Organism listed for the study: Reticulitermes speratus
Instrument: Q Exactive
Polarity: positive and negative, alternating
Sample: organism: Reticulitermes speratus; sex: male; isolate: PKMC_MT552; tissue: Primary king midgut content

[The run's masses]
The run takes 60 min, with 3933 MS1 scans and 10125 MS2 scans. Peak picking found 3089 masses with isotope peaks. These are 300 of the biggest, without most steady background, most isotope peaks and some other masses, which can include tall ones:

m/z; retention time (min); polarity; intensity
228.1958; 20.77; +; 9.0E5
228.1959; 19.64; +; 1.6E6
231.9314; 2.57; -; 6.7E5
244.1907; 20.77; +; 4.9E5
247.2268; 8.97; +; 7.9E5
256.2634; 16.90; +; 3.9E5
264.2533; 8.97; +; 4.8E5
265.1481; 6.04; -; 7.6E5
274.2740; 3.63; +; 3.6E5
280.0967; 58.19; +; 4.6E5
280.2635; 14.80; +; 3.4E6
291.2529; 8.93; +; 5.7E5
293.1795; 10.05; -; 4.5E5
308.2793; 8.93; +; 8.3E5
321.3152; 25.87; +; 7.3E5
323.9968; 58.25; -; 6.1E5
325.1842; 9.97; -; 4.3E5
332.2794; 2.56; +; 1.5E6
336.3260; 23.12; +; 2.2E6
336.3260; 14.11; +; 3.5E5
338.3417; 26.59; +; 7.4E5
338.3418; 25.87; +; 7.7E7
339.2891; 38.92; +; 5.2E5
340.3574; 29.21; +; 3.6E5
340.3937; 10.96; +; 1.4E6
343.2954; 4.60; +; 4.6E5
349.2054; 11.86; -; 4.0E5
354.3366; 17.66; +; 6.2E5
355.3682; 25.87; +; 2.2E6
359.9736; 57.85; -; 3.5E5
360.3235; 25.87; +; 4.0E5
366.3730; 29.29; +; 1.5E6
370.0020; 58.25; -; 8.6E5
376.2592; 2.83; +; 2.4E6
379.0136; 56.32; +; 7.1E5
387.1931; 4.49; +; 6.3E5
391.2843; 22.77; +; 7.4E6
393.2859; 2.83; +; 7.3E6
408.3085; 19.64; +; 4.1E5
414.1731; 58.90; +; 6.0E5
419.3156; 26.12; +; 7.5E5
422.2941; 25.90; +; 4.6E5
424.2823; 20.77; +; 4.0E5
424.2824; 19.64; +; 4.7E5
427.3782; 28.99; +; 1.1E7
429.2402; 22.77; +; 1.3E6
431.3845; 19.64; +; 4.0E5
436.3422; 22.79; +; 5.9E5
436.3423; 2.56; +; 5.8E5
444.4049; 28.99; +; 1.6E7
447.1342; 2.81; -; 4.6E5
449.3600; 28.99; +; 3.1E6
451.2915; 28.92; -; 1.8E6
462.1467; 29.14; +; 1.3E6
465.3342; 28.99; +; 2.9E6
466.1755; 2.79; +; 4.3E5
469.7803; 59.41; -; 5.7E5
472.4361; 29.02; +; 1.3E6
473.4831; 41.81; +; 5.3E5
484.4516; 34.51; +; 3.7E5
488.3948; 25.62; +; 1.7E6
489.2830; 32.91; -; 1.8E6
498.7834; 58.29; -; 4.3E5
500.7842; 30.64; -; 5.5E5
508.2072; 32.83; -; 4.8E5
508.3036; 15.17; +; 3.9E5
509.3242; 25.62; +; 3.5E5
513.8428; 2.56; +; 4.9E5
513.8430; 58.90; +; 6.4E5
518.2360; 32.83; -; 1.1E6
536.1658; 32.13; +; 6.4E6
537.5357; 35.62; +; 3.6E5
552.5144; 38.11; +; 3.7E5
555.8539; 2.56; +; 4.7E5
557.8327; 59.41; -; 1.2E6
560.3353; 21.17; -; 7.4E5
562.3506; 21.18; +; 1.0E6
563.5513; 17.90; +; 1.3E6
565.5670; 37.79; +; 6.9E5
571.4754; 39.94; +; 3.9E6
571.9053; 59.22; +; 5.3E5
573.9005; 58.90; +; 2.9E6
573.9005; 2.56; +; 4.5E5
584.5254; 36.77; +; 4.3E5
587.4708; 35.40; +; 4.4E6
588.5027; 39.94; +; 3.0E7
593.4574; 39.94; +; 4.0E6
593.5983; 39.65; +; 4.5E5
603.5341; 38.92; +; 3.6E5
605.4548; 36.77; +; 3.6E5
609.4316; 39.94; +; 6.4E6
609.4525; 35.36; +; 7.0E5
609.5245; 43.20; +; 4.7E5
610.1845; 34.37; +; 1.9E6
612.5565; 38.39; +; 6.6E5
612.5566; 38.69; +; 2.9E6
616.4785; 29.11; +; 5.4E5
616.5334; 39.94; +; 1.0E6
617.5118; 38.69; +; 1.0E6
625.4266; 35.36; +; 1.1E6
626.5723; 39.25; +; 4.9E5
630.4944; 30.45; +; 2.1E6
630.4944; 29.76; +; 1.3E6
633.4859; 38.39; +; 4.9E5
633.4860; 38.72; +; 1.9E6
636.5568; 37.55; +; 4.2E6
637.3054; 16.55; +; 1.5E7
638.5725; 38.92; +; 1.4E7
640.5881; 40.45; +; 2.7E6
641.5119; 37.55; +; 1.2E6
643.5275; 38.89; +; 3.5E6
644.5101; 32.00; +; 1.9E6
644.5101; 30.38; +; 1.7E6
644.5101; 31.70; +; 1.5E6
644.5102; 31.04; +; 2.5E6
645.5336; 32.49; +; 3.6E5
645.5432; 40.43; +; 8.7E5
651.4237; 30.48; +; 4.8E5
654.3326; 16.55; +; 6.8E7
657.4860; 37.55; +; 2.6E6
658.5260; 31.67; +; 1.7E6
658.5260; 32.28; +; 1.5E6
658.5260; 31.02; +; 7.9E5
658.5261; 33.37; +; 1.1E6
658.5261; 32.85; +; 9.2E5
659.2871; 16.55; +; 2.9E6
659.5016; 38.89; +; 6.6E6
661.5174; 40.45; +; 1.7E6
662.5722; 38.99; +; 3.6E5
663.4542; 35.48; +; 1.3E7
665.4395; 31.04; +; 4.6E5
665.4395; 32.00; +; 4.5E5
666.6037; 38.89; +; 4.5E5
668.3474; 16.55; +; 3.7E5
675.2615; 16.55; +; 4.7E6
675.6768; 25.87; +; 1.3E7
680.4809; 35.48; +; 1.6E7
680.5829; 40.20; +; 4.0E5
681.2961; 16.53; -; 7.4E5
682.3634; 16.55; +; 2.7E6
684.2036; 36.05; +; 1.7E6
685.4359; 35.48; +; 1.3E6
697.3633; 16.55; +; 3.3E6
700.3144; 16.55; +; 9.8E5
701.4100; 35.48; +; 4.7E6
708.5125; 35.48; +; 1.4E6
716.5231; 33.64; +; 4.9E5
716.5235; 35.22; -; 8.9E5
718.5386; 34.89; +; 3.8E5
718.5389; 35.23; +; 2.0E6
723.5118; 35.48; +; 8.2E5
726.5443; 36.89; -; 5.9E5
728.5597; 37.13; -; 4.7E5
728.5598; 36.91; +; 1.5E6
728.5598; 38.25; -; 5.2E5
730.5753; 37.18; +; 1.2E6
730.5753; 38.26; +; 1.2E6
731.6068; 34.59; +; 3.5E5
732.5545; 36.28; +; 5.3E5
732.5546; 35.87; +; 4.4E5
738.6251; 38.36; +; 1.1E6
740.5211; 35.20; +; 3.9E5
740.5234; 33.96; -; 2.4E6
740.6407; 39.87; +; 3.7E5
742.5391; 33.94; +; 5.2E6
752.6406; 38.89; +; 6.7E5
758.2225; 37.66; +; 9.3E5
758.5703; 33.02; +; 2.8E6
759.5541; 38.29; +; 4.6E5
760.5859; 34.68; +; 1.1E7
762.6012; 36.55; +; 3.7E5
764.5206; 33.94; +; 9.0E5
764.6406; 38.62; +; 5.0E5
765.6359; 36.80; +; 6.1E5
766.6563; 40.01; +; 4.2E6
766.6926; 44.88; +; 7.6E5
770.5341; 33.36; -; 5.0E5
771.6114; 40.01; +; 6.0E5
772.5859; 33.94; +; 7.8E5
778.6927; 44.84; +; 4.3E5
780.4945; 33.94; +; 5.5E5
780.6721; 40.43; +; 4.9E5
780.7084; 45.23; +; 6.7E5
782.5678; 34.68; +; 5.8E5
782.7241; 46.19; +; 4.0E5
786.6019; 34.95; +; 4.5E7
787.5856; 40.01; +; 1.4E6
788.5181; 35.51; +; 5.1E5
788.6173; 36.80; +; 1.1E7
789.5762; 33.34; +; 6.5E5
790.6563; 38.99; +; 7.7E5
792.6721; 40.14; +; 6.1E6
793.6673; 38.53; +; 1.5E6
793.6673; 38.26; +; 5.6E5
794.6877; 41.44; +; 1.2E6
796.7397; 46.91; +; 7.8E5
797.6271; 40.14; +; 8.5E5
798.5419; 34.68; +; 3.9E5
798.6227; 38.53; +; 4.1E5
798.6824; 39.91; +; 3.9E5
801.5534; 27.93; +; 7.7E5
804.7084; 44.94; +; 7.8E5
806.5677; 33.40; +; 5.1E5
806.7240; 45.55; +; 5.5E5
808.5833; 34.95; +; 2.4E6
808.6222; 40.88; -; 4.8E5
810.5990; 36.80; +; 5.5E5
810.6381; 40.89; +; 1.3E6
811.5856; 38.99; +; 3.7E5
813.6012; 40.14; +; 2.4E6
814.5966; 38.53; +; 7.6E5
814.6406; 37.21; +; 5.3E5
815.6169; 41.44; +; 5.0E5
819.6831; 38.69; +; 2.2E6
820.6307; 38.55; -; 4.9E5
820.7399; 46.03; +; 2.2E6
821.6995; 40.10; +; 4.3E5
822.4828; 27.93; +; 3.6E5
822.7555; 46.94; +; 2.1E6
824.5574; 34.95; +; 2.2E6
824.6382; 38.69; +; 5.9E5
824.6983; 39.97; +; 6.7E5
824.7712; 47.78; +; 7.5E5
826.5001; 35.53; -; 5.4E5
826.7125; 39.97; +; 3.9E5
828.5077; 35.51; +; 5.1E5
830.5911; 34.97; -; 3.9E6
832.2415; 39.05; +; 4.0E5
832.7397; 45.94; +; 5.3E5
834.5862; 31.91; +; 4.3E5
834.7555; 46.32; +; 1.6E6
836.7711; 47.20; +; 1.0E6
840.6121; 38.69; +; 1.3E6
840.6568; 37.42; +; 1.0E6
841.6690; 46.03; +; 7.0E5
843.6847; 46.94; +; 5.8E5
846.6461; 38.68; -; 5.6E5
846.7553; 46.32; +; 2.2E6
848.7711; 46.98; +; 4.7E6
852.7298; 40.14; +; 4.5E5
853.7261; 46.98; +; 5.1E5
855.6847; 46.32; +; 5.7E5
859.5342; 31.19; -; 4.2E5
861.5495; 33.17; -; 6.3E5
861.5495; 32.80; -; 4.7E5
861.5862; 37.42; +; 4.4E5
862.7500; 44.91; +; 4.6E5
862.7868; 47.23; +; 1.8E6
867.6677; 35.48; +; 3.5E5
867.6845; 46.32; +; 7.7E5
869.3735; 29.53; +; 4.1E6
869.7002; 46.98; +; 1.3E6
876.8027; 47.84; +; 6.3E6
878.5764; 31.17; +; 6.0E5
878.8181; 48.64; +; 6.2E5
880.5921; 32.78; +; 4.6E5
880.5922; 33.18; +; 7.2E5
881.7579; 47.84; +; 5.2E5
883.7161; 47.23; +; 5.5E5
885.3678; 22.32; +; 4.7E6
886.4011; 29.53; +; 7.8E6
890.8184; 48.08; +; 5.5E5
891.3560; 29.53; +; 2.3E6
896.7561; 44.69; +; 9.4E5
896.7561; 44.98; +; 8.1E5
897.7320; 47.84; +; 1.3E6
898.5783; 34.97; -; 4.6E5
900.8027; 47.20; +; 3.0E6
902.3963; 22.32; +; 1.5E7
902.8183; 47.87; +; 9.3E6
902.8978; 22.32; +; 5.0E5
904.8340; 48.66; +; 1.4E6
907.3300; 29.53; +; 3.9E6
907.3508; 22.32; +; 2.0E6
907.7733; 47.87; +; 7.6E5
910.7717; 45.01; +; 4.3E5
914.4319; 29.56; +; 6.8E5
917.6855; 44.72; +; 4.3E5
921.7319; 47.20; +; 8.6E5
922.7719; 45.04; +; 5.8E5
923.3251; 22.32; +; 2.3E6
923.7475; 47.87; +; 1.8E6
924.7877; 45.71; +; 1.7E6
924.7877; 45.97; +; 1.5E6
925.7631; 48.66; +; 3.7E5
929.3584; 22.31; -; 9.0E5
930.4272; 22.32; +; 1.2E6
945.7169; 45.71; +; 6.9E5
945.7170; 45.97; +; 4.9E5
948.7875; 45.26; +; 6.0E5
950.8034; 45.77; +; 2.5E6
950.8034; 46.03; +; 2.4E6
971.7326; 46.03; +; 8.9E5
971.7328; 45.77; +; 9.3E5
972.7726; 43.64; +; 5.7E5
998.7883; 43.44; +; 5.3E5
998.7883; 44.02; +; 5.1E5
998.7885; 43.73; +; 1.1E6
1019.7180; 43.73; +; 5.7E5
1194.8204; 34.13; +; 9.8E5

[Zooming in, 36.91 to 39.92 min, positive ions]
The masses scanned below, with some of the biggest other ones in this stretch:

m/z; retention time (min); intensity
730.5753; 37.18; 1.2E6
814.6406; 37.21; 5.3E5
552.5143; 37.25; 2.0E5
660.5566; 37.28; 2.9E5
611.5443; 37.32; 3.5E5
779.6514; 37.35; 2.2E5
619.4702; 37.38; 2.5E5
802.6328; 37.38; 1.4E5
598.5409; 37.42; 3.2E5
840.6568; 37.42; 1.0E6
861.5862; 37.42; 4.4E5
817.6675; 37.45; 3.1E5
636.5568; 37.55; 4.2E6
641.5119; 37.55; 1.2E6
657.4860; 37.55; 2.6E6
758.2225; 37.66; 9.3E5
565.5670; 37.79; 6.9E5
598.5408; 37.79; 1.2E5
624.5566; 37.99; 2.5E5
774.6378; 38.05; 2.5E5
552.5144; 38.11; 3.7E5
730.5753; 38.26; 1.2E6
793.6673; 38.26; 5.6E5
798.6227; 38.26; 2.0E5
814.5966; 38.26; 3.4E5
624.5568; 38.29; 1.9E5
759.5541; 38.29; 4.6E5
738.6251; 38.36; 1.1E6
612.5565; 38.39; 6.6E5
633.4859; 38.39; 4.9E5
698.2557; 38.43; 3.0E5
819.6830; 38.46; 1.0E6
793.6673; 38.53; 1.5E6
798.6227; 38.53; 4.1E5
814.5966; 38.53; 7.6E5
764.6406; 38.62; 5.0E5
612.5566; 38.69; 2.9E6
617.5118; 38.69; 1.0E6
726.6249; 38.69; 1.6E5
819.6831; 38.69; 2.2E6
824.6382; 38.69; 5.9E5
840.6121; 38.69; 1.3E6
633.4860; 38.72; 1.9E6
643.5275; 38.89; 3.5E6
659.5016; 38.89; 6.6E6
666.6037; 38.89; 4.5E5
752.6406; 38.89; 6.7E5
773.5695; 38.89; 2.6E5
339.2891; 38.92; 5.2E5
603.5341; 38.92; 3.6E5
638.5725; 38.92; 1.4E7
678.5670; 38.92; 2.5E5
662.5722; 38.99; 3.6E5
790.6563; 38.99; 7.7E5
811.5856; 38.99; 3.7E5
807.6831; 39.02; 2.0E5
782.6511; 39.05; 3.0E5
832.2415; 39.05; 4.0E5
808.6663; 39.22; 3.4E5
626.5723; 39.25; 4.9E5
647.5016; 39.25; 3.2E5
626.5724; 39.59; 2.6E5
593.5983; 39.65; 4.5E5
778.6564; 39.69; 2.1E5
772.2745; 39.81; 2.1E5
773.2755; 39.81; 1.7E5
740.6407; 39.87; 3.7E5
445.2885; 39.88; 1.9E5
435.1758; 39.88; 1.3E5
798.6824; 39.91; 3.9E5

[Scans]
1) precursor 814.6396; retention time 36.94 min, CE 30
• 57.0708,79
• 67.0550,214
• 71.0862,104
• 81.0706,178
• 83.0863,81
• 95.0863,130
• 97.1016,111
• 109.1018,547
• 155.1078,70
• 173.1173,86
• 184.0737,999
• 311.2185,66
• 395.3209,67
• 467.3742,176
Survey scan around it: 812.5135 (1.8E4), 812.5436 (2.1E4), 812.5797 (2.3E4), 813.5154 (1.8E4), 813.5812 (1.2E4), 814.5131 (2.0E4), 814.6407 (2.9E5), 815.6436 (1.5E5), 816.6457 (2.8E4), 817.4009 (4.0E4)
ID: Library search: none. No formula scored well.

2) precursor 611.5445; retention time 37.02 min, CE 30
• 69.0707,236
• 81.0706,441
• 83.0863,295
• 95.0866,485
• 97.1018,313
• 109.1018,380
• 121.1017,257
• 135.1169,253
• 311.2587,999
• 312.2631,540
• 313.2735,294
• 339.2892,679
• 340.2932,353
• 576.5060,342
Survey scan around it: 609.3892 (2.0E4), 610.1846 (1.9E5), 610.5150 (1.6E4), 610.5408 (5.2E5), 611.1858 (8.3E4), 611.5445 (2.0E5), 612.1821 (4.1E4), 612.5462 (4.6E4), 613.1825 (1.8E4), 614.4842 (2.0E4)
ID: Best ion formula, uncertain: C37H72NO5+.

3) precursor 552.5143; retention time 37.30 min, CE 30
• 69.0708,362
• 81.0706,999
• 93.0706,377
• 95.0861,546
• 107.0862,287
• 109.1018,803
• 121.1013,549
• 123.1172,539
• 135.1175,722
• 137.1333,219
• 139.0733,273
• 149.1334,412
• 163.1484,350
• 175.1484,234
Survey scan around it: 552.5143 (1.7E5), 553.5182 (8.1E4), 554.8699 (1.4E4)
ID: Ion formula C38H66NO+; adduct and structure open. (p = 0.92). Class: Prenol lipids.
Assigned peaks: 69.0708 C5H9+; 81.0706 C6H9+; 93.0706 C7H9+; 95.0861 C7H11+; 107.0862 C8H11+; 109.1018 C8H13+; 121.1013 C9H13+; 123.1172 C9H15+; 135.1175 C10H15+; 137.1333 C10H17+; 149.1334 C11H17+; 163.1484 C12H19+; 175.1484 C13H19+

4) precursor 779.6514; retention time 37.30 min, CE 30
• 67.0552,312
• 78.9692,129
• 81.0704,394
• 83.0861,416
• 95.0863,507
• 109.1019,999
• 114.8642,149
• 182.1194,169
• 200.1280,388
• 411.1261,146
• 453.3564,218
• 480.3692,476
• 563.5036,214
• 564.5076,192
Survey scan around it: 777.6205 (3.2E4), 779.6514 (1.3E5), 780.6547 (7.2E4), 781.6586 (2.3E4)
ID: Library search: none. No formula scored well.

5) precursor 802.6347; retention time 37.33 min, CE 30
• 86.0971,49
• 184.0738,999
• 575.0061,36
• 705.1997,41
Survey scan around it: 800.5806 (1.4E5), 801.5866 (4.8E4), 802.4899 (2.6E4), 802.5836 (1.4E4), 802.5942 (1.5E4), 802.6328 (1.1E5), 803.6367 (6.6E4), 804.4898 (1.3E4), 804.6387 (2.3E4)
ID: A weak lead: PC 37:1, C45H88NO8P, [M+H]+. A better scan would help confirm this. (p = 0.54).
Assigned peaks: 86.0971 C5H12N+; 184.0738 C5H15NO4P+

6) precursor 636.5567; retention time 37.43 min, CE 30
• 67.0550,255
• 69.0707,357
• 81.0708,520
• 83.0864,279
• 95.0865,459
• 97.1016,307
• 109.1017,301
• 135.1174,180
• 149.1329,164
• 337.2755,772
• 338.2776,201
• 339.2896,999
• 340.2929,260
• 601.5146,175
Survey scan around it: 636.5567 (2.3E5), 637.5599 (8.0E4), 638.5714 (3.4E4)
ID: Likely formula C39H70O5 ([M+NH4]+, ion C39H74NO5+). (p = 0.98).
Assigned peaks: 67.0550 C5H7+; 69.0707 C5H9+; 81.0708 C6H9+; 83.0864 C6H11+; 95.0865 C7H11+; 97.1016 C7H13+; 109.1017 C8H13+; 135.1174 C10H15+; 149.1329 C11H17+; 337.2755 C21H37O3+; 339.2896 C21H39O3+

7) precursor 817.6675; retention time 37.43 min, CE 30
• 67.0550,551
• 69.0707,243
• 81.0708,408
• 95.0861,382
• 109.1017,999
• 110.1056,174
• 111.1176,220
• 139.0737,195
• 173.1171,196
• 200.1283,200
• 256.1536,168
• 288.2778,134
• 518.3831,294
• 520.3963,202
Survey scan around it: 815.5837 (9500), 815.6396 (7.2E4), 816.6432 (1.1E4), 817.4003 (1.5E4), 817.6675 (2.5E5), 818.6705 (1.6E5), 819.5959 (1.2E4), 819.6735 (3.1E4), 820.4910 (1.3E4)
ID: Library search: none. No formula scored well.

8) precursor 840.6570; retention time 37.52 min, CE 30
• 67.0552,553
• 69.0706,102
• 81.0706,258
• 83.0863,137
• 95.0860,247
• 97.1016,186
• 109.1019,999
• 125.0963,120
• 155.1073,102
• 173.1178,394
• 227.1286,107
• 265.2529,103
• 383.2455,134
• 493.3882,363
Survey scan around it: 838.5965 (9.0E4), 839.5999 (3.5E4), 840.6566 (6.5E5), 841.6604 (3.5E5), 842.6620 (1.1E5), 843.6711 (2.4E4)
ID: Likely formula C48H86O10 ([M+NH4]+, ion C48H90NO10+). (p = 0.77).
Assigned peaks: 67.0552 C5H7+; 69.0706 C5H9+; 81.0706 C6H9+; 83.0863 C6H11+; 95.0860 C7H11+; 97.1016 C7H13+; 109.1019 C8H13+; 125.0963 C8H13O+; 155.1073 C9H15O2+; 173.1178 C9H17O3+; 227.1286 C12H19O4+; 265.2529 C18H33O+; 383.2455 C24H33NO3+•

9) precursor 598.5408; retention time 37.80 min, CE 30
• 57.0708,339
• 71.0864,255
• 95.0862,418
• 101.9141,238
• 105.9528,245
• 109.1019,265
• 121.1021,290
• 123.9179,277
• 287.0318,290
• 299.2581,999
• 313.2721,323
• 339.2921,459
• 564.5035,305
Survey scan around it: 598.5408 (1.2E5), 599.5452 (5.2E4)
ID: Likely formula C36H68O5 ([M+NH4]+, ion C36H72NO5+). (p = 1.00).
Assigned peaks: 57.0708 C4H9+; 71.0864 C5H11+; 95.0862 C7H11+; 109.1019 C8H13+; 121.1021 C9H13+; 299.2581 C18H35O3+

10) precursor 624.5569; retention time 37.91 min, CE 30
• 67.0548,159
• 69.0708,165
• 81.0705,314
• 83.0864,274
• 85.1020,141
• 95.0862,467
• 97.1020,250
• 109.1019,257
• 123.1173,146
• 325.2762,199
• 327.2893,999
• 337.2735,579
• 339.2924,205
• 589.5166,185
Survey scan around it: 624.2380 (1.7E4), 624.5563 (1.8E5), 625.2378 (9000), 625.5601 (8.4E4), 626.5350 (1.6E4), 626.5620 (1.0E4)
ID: Ion formula C38H74NO5+; adduct and structure open. (p = 1.00).
Assigned peaks: 67.0548 C5H7+; 69.0708 C5H9+; 81.0705 C6H9+; 83.0864 C6H11+; 85.1020 C6H13+; 95.0862 C7H11+; 97.1020 C7H13+; 109.1019 C8H13+; 123.1173 C9H15+; 327.2893 C20H39O3+; 339.2924 C24H37N+•

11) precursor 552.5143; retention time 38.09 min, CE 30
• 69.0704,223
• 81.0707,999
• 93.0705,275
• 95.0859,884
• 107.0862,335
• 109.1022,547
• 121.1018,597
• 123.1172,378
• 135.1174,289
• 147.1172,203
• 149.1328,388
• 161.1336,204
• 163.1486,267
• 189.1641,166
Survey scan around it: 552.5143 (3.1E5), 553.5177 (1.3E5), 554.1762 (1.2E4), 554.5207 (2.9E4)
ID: Ion formula C38H66NO+; adduct and structure open. (p = 0.92). Class: Prenol lipids.
Assigned peaks: 69.0704 C5H9+; 81.0707 C6H9+; 93.0705 C7H9+; 95.0859 C7H11+; 107.0862 C8H11+; 109.1022 C8H13+; 121.1018 C9H13+; 123.1172 C9H15+; 135.1174 C10H15+; 147.1172 C11H15+; 149.1328 C11H17+; 161.1336 C12H17+; 163.1486 C12H19+; 189.1641 C14H21+

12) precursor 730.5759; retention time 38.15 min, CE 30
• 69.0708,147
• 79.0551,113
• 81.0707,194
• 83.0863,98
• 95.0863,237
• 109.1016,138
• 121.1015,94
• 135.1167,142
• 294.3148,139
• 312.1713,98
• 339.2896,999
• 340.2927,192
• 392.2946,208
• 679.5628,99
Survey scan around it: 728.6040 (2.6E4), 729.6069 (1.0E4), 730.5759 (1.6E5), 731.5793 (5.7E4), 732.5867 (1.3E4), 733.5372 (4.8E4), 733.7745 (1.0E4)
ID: Ion formula C41H81NO7P+; adduct and structure open. (p = 1.00).
Assigned peaks: 69.0708 C5H9+; 79.0551 C6H7+; 81.0707 C6H9+; 83.0863 C6H11+; 95.0863 C7H11+; 109.1016 C8H13+; 121.1015 C9H13+; 135.1167 C10H15+; 339.2896 C21H39O3+; 392.2946 C20H43NO4P+

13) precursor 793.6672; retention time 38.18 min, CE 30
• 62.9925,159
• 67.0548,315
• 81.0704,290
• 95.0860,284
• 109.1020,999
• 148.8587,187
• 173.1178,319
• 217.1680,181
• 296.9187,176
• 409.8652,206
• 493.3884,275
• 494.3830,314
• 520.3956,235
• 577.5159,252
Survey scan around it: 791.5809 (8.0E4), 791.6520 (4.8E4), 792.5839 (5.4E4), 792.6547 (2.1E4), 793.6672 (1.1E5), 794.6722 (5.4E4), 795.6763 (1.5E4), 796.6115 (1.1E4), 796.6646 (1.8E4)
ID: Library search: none. No formula scored well.

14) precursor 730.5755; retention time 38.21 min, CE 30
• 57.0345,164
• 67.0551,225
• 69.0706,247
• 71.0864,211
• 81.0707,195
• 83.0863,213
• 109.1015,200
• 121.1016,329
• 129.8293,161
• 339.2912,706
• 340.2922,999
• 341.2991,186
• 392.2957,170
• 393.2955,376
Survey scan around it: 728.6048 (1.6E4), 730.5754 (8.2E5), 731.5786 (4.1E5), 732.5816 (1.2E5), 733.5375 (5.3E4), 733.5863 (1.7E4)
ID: Ion formula C41H81NO7P+; adduct and structure open. (p = 0.92).
Assigned peaks: 57.0345 C3H5O+; 67.0551 C5H7+; 69.0706 C5H9+; 71.0864 C5H11+; 81.0707 C6H9+; 83.0863 C6H11+; 109.1015 C8H13+; 121.1016 C9H13+; 339.2912 C21H39O3+; 392.2957 C27H38NO+

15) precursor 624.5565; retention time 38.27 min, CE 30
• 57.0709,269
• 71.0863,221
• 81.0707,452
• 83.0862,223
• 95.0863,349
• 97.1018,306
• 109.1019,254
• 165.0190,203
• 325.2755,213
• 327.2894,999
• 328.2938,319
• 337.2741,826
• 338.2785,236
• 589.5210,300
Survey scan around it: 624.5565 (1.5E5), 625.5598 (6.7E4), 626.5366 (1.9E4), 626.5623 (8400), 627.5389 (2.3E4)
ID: Ion formula C38H74NO5+; adduct and structure open. (p = 1.00).
Assigned peaks: 57.0709 C4H9+; 71.0863 C5H11+; 81.0707 C6H9+; 83.0862 C6H11+; 95.0863 C7H11+; 97.1018 C7H13+; 109.1019 C8H13+; 325.2755 C20H37O3+; 327.2894 C20H39O3+; 337.2741 C21H37O3+; 589.5210 C38H69O4+

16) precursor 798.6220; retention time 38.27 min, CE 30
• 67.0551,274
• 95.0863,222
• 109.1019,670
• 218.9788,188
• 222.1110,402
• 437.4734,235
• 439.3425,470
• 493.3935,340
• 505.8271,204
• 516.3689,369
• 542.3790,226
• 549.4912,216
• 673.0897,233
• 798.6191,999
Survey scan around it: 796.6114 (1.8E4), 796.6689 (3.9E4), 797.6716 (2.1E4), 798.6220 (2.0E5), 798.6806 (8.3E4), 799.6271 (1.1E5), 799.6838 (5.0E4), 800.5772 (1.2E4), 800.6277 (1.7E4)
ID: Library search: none. No formula scored well.

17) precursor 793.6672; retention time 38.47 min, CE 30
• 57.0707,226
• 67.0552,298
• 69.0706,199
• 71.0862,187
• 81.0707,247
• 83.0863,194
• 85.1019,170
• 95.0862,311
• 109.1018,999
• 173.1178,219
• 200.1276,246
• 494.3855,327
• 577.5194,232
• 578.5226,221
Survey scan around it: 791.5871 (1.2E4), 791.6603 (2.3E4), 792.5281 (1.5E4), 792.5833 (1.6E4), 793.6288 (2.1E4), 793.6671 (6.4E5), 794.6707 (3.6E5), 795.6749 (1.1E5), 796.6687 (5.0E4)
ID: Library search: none. No formula scored well.

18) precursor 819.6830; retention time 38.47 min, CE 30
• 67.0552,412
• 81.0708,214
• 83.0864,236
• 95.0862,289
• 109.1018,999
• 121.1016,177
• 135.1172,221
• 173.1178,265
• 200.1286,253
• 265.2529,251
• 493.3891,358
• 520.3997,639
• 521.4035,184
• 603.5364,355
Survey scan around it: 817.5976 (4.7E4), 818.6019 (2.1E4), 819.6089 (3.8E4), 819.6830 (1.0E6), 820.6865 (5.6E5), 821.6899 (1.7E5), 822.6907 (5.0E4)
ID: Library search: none. No formula scored well.

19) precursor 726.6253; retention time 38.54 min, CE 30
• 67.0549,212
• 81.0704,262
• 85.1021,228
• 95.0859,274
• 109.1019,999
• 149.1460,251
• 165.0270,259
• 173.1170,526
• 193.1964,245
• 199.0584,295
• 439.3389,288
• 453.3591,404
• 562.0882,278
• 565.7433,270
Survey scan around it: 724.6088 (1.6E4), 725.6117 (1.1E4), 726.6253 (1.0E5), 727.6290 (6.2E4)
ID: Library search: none. No formula scored well.

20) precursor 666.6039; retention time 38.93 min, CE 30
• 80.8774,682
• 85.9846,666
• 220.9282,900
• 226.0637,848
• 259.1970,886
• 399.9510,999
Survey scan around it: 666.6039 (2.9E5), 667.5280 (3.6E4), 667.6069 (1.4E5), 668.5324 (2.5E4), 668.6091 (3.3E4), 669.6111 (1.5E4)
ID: Likely inorganic or metal-containing ion. (p = 0.65)

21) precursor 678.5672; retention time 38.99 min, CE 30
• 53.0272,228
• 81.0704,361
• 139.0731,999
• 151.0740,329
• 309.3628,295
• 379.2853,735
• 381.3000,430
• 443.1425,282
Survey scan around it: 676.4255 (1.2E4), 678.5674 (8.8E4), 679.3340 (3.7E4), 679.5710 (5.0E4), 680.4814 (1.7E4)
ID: Ion formula C41H76NO6+; adduct and structure open. A better scan would help confirm this.

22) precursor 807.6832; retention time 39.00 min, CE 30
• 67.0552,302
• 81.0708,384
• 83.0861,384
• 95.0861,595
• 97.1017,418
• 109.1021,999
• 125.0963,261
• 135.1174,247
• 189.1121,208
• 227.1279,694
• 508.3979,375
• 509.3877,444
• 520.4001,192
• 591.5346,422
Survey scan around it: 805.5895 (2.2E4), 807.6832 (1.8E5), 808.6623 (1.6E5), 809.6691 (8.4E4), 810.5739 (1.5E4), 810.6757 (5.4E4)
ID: Ion formula C48H91N2O7+; adduct and structure open. This ion alone may not settle the call. (p = 0.94).
Assigned peaks: 67.0552 C5H7+; 81.0708 C6H9+; 83.0861 C6H11+; 95.0861 C7H11+; 97.1017 C7H13+; 109.1021 C8H13+; 125.0963 C8H13O+; 135.1174 C10H15+; 189.1121 C9H17O4+; 227.1279 C12H19O4+; 520.4001 C31H54NO5+; 591.5346 C38H71O4+

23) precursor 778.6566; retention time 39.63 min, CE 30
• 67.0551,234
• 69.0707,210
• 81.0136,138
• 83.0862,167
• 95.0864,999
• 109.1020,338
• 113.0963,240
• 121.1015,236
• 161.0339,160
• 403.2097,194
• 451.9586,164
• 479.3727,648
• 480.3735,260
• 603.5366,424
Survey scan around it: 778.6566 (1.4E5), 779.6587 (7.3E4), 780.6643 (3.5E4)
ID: Best ion formula, uncertain: C47H88NO7+.
Assigned peaks: 67.0551 C5H7+; 69.0707 C5H9+; 83.0862 C6H11+; 95.0864 C7H11+; 109.1020 C8H13+; 113.0963 C7H13O+; 121.1015 C9H13+; 603.5366 C39H71O4+

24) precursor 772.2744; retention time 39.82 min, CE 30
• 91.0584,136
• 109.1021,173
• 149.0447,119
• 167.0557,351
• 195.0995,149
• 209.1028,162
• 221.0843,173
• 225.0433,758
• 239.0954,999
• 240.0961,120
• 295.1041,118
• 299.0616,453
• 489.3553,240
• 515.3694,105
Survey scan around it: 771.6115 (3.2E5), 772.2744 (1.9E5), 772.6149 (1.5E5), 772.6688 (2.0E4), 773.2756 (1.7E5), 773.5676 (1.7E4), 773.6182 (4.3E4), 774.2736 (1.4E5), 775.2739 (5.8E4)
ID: Likely siloxane background ion. (p = 0.95) The spectrum may be mixed.

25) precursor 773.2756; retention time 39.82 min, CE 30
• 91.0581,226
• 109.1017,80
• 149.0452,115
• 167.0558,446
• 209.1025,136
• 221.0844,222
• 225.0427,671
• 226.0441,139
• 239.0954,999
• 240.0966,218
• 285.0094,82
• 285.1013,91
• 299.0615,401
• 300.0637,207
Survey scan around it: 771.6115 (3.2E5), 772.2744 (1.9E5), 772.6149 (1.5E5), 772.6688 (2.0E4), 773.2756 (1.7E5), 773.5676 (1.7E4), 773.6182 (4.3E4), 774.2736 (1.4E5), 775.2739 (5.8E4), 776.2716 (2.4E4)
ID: Likely siloxane background ion. (p = 0.95) The spectrum may be mixed.

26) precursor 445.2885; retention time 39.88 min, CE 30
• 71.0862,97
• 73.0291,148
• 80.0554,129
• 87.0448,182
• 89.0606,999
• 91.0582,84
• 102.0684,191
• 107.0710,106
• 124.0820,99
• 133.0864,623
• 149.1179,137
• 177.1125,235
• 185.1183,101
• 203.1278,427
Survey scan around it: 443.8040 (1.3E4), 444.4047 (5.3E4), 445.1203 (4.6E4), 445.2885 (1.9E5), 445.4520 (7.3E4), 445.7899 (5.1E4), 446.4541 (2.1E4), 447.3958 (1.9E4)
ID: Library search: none. No formula scored well.

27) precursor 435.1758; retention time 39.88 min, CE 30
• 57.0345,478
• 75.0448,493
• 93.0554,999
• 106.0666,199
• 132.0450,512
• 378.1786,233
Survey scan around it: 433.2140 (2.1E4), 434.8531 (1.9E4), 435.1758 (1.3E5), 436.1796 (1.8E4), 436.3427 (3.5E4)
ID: Best ion formula, uncertain: C21H27N2O8+. (p = 0.63).
Assigned peaks: 57.0345 C3H5O+; 75.0448 C3H7O2+; 93.0554 C3H9O3+; 132.0450 C8H6NO+; 378.1786 C19H26N2O6+•
Candidates for C21H26N2O8 [M+H]+, with the chance of each: 0.18 O=C(Nc1ccc(Cc2ccc(NC(=O)OCC(O)CO)cc2)cc1)OCC(O)CO (in silico); 0.82 something else

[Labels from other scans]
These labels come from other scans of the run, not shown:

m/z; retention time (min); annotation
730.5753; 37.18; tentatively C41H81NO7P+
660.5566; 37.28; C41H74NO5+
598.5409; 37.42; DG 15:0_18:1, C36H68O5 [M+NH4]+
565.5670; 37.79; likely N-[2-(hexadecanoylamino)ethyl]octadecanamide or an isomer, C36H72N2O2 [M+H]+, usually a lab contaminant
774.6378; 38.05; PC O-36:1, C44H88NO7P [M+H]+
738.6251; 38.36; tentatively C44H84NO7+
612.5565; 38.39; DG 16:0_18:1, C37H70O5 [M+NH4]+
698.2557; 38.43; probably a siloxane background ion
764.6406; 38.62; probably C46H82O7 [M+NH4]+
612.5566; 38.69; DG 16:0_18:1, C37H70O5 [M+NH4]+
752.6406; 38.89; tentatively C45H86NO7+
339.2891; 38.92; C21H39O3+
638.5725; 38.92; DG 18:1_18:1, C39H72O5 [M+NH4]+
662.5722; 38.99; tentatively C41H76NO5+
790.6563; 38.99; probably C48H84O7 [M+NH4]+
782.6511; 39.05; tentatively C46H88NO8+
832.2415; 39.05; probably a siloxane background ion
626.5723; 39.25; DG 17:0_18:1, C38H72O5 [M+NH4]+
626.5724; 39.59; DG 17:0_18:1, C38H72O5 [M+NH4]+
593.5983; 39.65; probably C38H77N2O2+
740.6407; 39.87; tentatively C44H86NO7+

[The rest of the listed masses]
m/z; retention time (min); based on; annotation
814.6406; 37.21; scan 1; no label
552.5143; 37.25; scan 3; C38H66NO+
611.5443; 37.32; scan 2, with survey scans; probably an isotope peak of 610.5409
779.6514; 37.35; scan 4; no label
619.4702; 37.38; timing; probably [M+K]+ of the molecule that gives 598.5409 (DG 15:0_18:1)
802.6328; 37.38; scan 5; tentatively PC 37:1, C45H88NO8P [M+H]+
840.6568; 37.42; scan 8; probably C48H86O10 [M+NH4]+
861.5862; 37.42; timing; probably [M+K]+ of the molecule that gives 840.6568 (C48H86O10)
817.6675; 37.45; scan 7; no label
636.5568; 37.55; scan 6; probably C39H70O5 [M+NH4]+
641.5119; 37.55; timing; probably [M+Na]+ of the molecule that gives 636.5568 (C39H70O5)
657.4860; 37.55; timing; probably [M+K]+ of the molecule that gives 636.5568 (C39H70O5)
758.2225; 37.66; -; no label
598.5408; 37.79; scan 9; probably C36H68O5 [M+NH4]+
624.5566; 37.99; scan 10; C38H74NO5+
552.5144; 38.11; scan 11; C38H66NO+
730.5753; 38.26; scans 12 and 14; C41H81NO7P+
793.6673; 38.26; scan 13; no label
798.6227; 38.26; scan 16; no label
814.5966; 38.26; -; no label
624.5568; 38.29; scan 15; C38H74NO5+
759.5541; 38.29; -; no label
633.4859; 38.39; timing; probably [M+K]+ of the molecule that gives 612.5565 (DG 16:0_18:1)
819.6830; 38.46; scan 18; no label
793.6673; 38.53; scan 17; no label
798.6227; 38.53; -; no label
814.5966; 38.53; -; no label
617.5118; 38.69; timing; probably [M+Na]+ of the molecule that gives 612.5566 (DG 16:0_18:1)
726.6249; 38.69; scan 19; no label
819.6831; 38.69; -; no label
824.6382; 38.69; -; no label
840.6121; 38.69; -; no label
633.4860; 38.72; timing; probably [M+K]+ of the molecule that gives 612.5566 (DG 16:0_18:1)
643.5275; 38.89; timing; probably [M+Na]+ of the molecule that gives 638.5725 (DG 18:1_18:1)
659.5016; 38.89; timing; probably [M+K]+ of the molecule that gives 638.5725 (DG 18:1_18:1)
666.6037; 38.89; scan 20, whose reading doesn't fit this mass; no label
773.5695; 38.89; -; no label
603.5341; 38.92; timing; probably [M+H-H2O]+ of the molecule that gives 638.5725 (DG 18:1_18:1)
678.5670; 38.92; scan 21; probably C41H76NO6+
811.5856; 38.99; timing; probably [M+K]+ of the molecule that gives 790.6563 (C48H84O7)
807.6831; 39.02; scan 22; probably C48H91N2O7+
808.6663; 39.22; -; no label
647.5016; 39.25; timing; probably [M+K]+ of the molecule that gives 626.5723 (DG 17:0_18:1)
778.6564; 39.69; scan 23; tentatively C47H88NO7+
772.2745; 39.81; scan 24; probably a siloxane background ion
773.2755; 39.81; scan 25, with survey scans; probably an isotope peak of 772.2745
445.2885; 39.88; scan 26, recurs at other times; no label (perhaps background, or a peak's tail)
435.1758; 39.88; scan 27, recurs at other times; tentatively C21H27N2O8+ (perhaps background, or a peak's tail)
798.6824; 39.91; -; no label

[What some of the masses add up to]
- At 37.42 min, 2 masses probably come from one molecule, DG 15:0_18:1 (C36H68O5): 598.5409 [M+NH4]+ and 619.4702 [M+K]+.
- At 37.42 min, 2 masses probably come from one molecule, C48H86O10: 840.6568 [M+NH4]+ and 861.5862 [M+K]+.
- At 37.55 min, 3 masses probably come from one molecule, C39H70O5: 636.5568 [M+NH4]+, 641.5119 [M+Na]+ and 657.4860 [M+K]+.
- At 38.39 min, 2 masses probably come from one molecule, DG 16:0_18:1 (C37H70O5): 612.5565 [M+NH4]+ and 633.4859 [M+K]+.
- At 38.69 min, 3 masses probably come from one molecule, DG 16:0_18:1 (C37H70O5): 612.5566 [M+NH4]+, 617.5118 [M+Na]+ and 633.4860 [M+K]+.
- At 38.92 min, 4 masses probably come from one molecule, DG 18:1_18:1 (C39H72O5): 638.5725 [M+NH4]+, 643.5275 [M+Na]+, 659.5016 [M+K]+ and 603.5341 [M+H-H2O]+.
- At 38.99 min, 2 masses probably come from one molecule, C48H84O7: 790.6563 [M+NH4]+ and 811.5856 [M+K]+.
- At 39.25 min, 2 masses probably come from one molecule, DG 17:0_18:1 (C38H72O5): 626.5723 [M+NH4]+ and 647.5016 [M+K]+.